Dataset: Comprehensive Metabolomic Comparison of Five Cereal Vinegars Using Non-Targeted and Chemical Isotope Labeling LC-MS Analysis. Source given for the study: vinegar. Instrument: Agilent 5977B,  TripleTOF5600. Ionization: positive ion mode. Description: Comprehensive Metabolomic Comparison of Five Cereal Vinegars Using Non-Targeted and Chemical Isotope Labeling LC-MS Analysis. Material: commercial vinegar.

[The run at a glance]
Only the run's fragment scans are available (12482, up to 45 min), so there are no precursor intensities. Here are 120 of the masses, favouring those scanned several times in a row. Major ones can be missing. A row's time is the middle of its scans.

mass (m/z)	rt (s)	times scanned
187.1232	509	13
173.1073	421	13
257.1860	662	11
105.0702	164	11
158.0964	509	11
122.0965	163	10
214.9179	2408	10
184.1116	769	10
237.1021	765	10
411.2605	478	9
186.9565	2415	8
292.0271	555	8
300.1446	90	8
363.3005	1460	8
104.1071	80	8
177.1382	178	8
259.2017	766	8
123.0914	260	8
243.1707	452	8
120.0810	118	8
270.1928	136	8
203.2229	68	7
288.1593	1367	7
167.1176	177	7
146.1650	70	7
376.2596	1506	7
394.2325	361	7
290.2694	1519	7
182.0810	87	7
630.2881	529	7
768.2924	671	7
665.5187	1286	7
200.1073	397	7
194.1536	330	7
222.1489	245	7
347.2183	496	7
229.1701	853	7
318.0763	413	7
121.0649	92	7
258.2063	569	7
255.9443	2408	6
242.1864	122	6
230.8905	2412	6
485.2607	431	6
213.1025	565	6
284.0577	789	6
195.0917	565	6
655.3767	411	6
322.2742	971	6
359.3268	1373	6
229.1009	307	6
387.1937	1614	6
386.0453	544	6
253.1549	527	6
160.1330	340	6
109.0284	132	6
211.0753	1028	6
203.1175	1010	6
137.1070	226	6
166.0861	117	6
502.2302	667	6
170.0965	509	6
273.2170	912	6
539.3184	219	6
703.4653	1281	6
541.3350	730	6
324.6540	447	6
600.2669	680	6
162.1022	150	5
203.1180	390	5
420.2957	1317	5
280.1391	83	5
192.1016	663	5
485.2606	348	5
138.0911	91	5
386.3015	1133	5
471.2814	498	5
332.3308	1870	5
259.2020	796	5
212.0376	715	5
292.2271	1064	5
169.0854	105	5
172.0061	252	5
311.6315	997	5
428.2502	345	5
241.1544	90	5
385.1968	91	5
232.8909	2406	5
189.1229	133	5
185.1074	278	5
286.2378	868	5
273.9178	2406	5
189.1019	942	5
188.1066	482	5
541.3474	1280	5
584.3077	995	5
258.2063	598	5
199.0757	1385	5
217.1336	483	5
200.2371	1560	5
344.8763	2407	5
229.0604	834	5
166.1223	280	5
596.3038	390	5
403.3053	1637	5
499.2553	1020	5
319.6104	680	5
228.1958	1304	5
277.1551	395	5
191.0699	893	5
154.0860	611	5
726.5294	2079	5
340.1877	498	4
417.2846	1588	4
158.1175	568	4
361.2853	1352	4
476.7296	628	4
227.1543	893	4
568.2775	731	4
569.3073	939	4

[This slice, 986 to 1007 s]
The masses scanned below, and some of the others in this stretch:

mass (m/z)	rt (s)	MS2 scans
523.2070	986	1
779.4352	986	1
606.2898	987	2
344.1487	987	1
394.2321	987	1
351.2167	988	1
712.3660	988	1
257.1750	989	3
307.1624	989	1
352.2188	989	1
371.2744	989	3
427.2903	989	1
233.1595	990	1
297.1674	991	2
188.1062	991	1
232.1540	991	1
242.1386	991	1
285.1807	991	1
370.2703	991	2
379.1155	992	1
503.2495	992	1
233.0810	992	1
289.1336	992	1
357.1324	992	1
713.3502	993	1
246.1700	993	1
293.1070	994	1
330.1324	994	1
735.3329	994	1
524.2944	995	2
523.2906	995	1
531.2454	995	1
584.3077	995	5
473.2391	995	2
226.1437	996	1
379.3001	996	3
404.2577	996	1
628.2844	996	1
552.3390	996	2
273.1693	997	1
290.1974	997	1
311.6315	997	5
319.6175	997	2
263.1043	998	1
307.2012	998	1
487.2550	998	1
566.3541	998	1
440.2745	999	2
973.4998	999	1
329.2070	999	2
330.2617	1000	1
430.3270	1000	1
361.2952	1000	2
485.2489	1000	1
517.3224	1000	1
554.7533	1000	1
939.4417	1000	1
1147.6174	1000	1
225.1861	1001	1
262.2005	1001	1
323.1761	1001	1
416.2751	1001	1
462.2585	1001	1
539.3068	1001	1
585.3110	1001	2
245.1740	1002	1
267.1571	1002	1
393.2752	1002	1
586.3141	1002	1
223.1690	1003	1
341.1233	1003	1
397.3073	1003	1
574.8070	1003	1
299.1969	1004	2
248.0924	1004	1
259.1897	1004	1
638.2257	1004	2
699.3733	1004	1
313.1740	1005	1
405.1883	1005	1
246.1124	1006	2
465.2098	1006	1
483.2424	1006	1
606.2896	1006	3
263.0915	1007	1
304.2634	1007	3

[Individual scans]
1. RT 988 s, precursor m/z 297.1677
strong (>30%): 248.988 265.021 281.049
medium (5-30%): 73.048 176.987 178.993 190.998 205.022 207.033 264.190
Reads as siloxane background ion. Confidence 0.95.

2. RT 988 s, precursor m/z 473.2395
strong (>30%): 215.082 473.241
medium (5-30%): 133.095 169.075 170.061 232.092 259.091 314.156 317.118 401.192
No confident match or formula.

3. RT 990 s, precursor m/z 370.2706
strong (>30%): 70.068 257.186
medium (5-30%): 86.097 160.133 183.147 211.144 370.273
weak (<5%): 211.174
Likely formula C19H35N3O4 ([M+H]+, ion C19H36N3O4+). Confidence 0.99.
Peak formulas, by exact mass:
- 370.273 C19H36N3O4+ precursor
- 257.186 C13H25N2O3+
- 211.144 C11H19N2O2+
- 160.133 C8H18NO2+
- 86.097 C5H12N+

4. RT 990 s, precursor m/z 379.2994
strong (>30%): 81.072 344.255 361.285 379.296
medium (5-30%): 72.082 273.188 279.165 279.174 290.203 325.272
By mass alone: 72.082 C4H10N+.

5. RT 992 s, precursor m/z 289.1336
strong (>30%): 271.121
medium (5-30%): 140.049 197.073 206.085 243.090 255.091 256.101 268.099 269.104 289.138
Ranked ion formulas (unconfirmed): C11H21N4O3S+ 0.32.

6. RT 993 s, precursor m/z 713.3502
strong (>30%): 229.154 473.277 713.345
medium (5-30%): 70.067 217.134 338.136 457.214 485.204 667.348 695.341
Ranked ion formulas (unconfirmed): C42H51FN2O5P+ 0.85. The first would be C42H50FN2O5P as [M+H]+. Assuming C42H51FN2O5P+: assigned ions: 695.341 C42H49FN2O4P+, 667.348 C41H49FN2O3P+, 338.136 C24H17FN+. Neutral losses: H2O to 695.341.

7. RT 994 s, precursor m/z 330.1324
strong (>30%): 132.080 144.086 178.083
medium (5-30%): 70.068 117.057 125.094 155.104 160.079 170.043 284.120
Best ion formula, uncertain: C18H20NO5+. Confidence 0.55.
Peak formulas, by exact mass:
- 132.080 C9H10N+
- 117.057 C8H7N+•

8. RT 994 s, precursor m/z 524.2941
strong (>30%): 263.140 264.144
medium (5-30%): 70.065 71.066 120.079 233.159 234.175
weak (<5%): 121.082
Ion formula C29H39N4O5+; adduct and structure open. What was isolated is the M+1 isotope of that ion. Confidence 0.95.

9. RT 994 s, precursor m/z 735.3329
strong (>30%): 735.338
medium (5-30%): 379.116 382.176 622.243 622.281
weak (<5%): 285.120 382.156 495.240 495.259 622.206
Ranked ion formulas (unconfirmed): C39H52NaO12+ 0.09.

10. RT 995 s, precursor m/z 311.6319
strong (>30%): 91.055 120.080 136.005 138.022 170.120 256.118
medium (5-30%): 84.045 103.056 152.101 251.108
By mass alone: 91.055 C7H7+, 84.045 C4H6NO+. Often a marker: 91.055 (benzyl or tropylium), 84.045 (glutamate or glutamine fragment); isomers are possible.

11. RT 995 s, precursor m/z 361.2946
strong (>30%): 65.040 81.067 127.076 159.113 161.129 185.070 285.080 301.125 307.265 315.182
Neutral losses: 3 H2O to 307.265. By mass alone: 127.076 C7H11O2+, 65.040 C5H5+.

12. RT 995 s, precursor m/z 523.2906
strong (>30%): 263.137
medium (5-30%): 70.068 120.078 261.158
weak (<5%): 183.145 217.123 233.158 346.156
Likely formula C29H38N4O5 ([M+H]+, ion C29H39N4O5+). Confidence 0.94.
Chance of each structure for C29H38N4O5 [M+H]+:
- CCC(C)C(NC(=O)C(N)Cc1ccccc1)C(=O)N1CCCC1C(=O)NC(Cc1ccccc1)C(=O)O (in silico): 5%
- CC(C)CC(N)C(=O)NC(Cc1ccccc1)C(=O)N1CCCC1C(=O)NC(Cc1ccccc1)C(=O)O (in silico): 5%
- CC(C)CC(NC(=O)C(N)Cc1ccccc1)C(=O)N1CCCC1C(=O)NC(Cc1ccccc1)C(=O)O (in silico): 3%
- none of these: 87%
Peak formulas, by exact mass:
- 263.137 C9H19N4O5+
- 120.078 C3H10N3O2+

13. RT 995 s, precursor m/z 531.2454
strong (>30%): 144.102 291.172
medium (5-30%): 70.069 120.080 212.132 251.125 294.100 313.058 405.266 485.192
Ranked ion formulas (unconfirmed): C26H35N4O8+ 0.18.

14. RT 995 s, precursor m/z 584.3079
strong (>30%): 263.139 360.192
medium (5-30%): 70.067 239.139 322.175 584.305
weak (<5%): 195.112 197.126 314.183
Likely formula C30H41N5O7 ([M+H]+, ion C30H42N5O7+). Confidence 0.88. Likely class: Polypeptides. This scan alone may not settle the call.
Peak formulas, by exact mass:
- 584.305 C30H42N5O7+ precursor
- 360.192 C19H26N3O4+
- 314.183 C13H24N5O4+
- 263.139 C14H19N2O3+
- 239.139 C12H19N2O3+

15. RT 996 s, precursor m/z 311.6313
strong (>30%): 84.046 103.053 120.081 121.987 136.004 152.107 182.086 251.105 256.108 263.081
No annotation.

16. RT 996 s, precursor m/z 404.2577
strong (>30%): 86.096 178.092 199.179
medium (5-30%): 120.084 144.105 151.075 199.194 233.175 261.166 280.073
By mass alone: 86.096 C5H12N+. Often a marker: 86.096 (leucine or isoleucine immonium); isomers are possible.

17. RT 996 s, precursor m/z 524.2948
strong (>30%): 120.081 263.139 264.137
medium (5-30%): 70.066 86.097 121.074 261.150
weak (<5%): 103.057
Ion formula C29H39N4O5+; adduct and structure open. What was isolated is the M+1 isotope of that ion. Confidence 0.94.

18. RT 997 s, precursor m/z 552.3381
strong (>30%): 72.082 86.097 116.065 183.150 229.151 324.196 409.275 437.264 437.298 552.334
By mass alone: 86.097 C5H12N+, 72.082 C4H10N+. Often a marker: 86.097 (leucine or isoleucine immonium); isomers are possible.

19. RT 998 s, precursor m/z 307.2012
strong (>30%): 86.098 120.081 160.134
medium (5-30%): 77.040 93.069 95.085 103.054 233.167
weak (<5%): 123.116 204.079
Likely formula C17H26N2O3 ([M+H]+, ion C17H27N2O3+). Confidence 0.96.
Chance of each structure for C17H26N2O3 [M+H]+:
- CCOC(=O)C(CC(C)C)NC(=O)C(N)Cc1ccccc1 (in silico): 20%
- none of these: 80%
Peak formulas, by exact mass:
- 160.134 C8H18NO2+
- 120.081 C8H10N+
- 103.054 C8H7+
- 95.085 C7H11+
- 93.069 C7H9+

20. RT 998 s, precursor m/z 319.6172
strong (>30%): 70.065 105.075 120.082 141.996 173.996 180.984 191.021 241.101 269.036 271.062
By mass alone: 70.065 C4H8N+. Often a marker: 70.065 (proline immonium); isomers are possible.

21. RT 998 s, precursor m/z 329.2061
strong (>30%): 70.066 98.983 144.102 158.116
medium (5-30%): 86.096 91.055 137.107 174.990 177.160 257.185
Likely formula C16H28N2O5 ([M+H]+, ion C16H29N2O5+). Confidence 0.89. Likely class: Carboxylic acids and derivatives.
Peak formulas, by exact mass:
- 257.185 C13H25N2O3+ loss of C3H4O2
- 177.160 C8H21N2O2+
- 144.102 C7H14NO2+
- 137.107 C8H13N2+
- 91.055 C7H7+
- 86.096 C5H12N+
- 70.066 C4H8N+

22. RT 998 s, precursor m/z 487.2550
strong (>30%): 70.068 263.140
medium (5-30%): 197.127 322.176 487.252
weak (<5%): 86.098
Ion formula C25H35N4O6+; adduct and structure open. Confidence 0.98.
Peak formulas, by exact mass:
- 487.252 C25H35N4O6+ precursor
- 322.176 C16H24N3O4+
- 263.140 C14H19N2O3+

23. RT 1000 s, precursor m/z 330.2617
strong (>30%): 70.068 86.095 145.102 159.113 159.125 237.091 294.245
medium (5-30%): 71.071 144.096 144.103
Unknown.

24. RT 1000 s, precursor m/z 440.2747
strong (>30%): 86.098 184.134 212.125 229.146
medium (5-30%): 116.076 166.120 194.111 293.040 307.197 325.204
Best ion formula, uncertain: C22H38N3O6+. Confidence 0.81.
Peak formulas, by exact mass:
- 325.204 C18H29O5+
- 229.146 C12H21O4+
- 212.125 C6H18N3O5+
- 194.111 C15H14+•
- 184.134 C10H18NO2+
- 166.120 C5H16N3O3+
- 86.098 C5H12N+

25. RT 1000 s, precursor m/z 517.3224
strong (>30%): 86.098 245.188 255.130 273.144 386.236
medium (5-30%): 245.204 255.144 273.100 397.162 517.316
Best ion formula, uncertain: C24H45N4O8+. Confidence 0.78.
Peak formulas, by exact mass:
- 386.236 C23H32NO4+
- 273.144 C12H21N2O5+
- 273.100 C13H13N4O3+
- 255.130 C7H19N4O6+
- 245.188 C12H25N2O3+
- 86.098 C5H12N+

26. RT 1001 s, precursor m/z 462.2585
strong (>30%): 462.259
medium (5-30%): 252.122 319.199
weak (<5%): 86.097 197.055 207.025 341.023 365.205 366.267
Likely formula C22H37N3O6 ([M+Na]+, ion C22H37N3NaO6+). Another ion of the same compound would help confirm this. Confidence 0.74.
Peak formulas, by exact mass:
- 462.259 C22H37N3NaO6+ precursor
- 366.267 C21H36NO4+ loss of CHN2NaO2
- 365.205 C17H30N2NaO5+ loss of C5H7NO
- 319.199 C16H28N2NaO3+
- 86.097 C5H12N+

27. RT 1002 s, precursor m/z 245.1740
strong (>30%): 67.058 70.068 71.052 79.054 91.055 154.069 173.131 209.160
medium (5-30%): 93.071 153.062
Likely formula C13H24O4 ([M+H]+, ion C13H25O4+). Some main peaks are unassigned, so the spectrum may be mixed.

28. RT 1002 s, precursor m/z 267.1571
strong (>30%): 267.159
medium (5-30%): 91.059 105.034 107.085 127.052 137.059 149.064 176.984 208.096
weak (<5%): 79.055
Appears at about the same time as scan 27, and the two masses fit one molecule, C13H24O4, as [M+H]+ there and [M+Na]+ here. So this ion is probably C13H24NaO4+.

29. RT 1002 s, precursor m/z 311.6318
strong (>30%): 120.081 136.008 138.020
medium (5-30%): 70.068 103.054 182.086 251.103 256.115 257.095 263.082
Unassigned.

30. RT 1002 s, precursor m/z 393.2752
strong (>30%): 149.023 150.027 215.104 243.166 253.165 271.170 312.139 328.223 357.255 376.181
Neutral losses: 2 H2O to 357.255.

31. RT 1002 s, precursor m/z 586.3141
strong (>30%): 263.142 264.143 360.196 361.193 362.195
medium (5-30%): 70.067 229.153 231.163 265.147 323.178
Best ion formula, uncertain: C30H42N5O7+. What was isolated is the M+2 isotope of that ion. Confidence 0.70.

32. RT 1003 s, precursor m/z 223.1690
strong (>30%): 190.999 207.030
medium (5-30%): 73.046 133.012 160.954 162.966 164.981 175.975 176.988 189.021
Best ion formula, uncertain: C14H23O2+. The call may need more than this one scan. Some main peaks are unassigned, so the spectrum may be mixed.

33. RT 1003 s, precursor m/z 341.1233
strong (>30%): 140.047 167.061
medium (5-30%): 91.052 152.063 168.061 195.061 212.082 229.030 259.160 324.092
Neutral losses: C5H7NO3 to 212.082.

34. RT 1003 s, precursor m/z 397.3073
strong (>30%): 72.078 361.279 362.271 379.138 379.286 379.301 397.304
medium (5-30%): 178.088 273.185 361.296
Neutral losses: H2O + NH3 to 362.271.

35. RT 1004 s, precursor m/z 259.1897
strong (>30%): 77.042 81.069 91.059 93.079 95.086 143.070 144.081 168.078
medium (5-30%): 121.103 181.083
Best ion formula, uncertain: C14H27O4+. Some main peaks are unassigned, so the spectrum may be mixed.

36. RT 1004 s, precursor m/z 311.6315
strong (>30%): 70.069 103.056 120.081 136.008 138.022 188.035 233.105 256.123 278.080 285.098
No annotation.

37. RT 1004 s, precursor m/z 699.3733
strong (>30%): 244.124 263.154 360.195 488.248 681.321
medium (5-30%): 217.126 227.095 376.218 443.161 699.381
Ranked ion formulas (unconfirmed): C38H50F3N4O5+ 0.34.

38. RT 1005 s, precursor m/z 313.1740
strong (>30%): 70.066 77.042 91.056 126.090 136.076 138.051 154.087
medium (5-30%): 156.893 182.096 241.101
By mass alone: 70.066 C4H8N+. Often a marker: 70.066 (proline immonium); isomers are possible.

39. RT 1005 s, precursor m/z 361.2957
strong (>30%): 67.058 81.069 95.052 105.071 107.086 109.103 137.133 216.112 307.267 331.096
By mass alone: 137.133 C10H17+, 107.086 C8H11+.

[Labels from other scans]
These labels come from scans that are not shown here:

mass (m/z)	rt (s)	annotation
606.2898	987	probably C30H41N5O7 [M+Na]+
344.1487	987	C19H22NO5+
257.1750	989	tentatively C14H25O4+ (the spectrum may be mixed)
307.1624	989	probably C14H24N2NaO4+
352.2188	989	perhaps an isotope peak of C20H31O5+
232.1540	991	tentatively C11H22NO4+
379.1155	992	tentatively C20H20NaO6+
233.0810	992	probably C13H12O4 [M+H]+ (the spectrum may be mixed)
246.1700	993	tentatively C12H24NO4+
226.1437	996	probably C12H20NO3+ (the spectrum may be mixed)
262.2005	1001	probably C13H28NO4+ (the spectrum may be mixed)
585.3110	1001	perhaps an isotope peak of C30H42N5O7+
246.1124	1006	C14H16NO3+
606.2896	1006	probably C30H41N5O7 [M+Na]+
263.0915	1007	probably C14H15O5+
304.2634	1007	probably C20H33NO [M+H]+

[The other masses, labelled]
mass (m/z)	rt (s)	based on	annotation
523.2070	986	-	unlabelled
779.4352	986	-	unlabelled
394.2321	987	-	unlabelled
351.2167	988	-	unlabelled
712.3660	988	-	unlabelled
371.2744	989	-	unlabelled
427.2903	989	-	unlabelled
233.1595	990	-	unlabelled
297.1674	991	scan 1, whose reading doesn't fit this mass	unlabelled
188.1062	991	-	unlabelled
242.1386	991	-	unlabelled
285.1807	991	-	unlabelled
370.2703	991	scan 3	probably C19H35N3O4 [M+H]+
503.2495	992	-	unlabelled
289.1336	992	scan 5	unlabelled
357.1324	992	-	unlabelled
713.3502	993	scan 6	unlabelled
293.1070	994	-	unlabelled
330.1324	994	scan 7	tentatively C18H20NO5+
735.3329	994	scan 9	unlabelled
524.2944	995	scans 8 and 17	perhaps an isotope peak of C29H39N4O5+
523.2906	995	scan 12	probably C29H38N4O5 [M+H]+
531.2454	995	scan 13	unlabelled
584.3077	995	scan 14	probably C30H41N5O7 [M+H]+
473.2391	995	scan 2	unlabelled
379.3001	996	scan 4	unlabelled
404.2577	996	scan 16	unlabelled
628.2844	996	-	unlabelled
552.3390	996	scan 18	unlabelled
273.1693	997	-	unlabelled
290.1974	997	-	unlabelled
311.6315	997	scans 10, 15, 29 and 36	unlabelled
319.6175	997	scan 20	unlabelled
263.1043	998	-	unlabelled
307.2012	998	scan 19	probably C17H26N2O3 [M+H]+
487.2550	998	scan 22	C25H35N4O6+
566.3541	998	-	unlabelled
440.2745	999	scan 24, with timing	probably [M+H]+ of the molecule that gives 462.2585 (C22H37N3O6)
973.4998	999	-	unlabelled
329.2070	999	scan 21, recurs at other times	probably C16H28N2O5 [M+H]+ (perhaps background, or a peak's tail)
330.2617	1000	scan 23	unlabelled
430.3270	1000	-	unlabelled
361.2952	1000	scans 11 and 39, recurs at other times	unlabelled (perhaps background, or a peak's tail)
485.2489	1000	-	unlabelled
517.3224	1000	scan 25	tentatively C24H45N4O8+
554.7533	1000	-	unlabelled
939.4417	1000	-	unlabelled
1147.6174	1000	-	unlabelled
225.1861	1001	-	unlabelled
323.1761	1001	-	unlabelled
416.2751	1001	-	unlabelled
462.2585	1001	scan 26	probably C22H37N3O6 [M+Na]+
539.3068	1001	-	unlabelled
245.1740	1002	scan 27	probably C13H24O4 [M+H]+ (the spectrum may be mixed)
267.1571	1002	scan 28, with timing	probably [M+Na]+ of the molecule that gives 245.1740 (C13H24O4)
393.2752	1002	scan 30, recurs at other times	unlabelled (perhaps background, or a peak's tail)
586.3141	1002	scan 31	perhaps an isotope peak of C30H42N5O7+
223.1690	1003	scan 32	tentatively C14H23O2+ (the spectrum may be mixed)
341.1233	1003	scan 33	unlabelled
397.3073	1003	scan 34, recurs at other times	unlabelled (perhaps background, or a peak's tail)
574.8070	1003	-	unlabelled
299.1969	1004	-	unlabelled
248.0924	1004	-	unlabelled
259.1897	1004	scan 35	tentatively C14H27O4+ (the spectrum may be mixed)
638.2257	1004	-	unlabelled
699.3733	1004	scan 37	unlabelled
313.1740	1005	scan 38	unlabelled
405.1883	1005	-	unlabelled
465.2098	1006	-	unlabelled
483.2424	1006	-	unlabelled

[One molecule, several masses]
- At 1001 s, 2 masses probably come from one molecule, C22H37N3O6: 462.2585 [M+Na]+ and 440.2745 [M+H]+.
- At 1002 s, 2 masses probably come from one molecule, C13H24O4: 245.1740 [M+H]+ and 267.1571 [M+Na]+.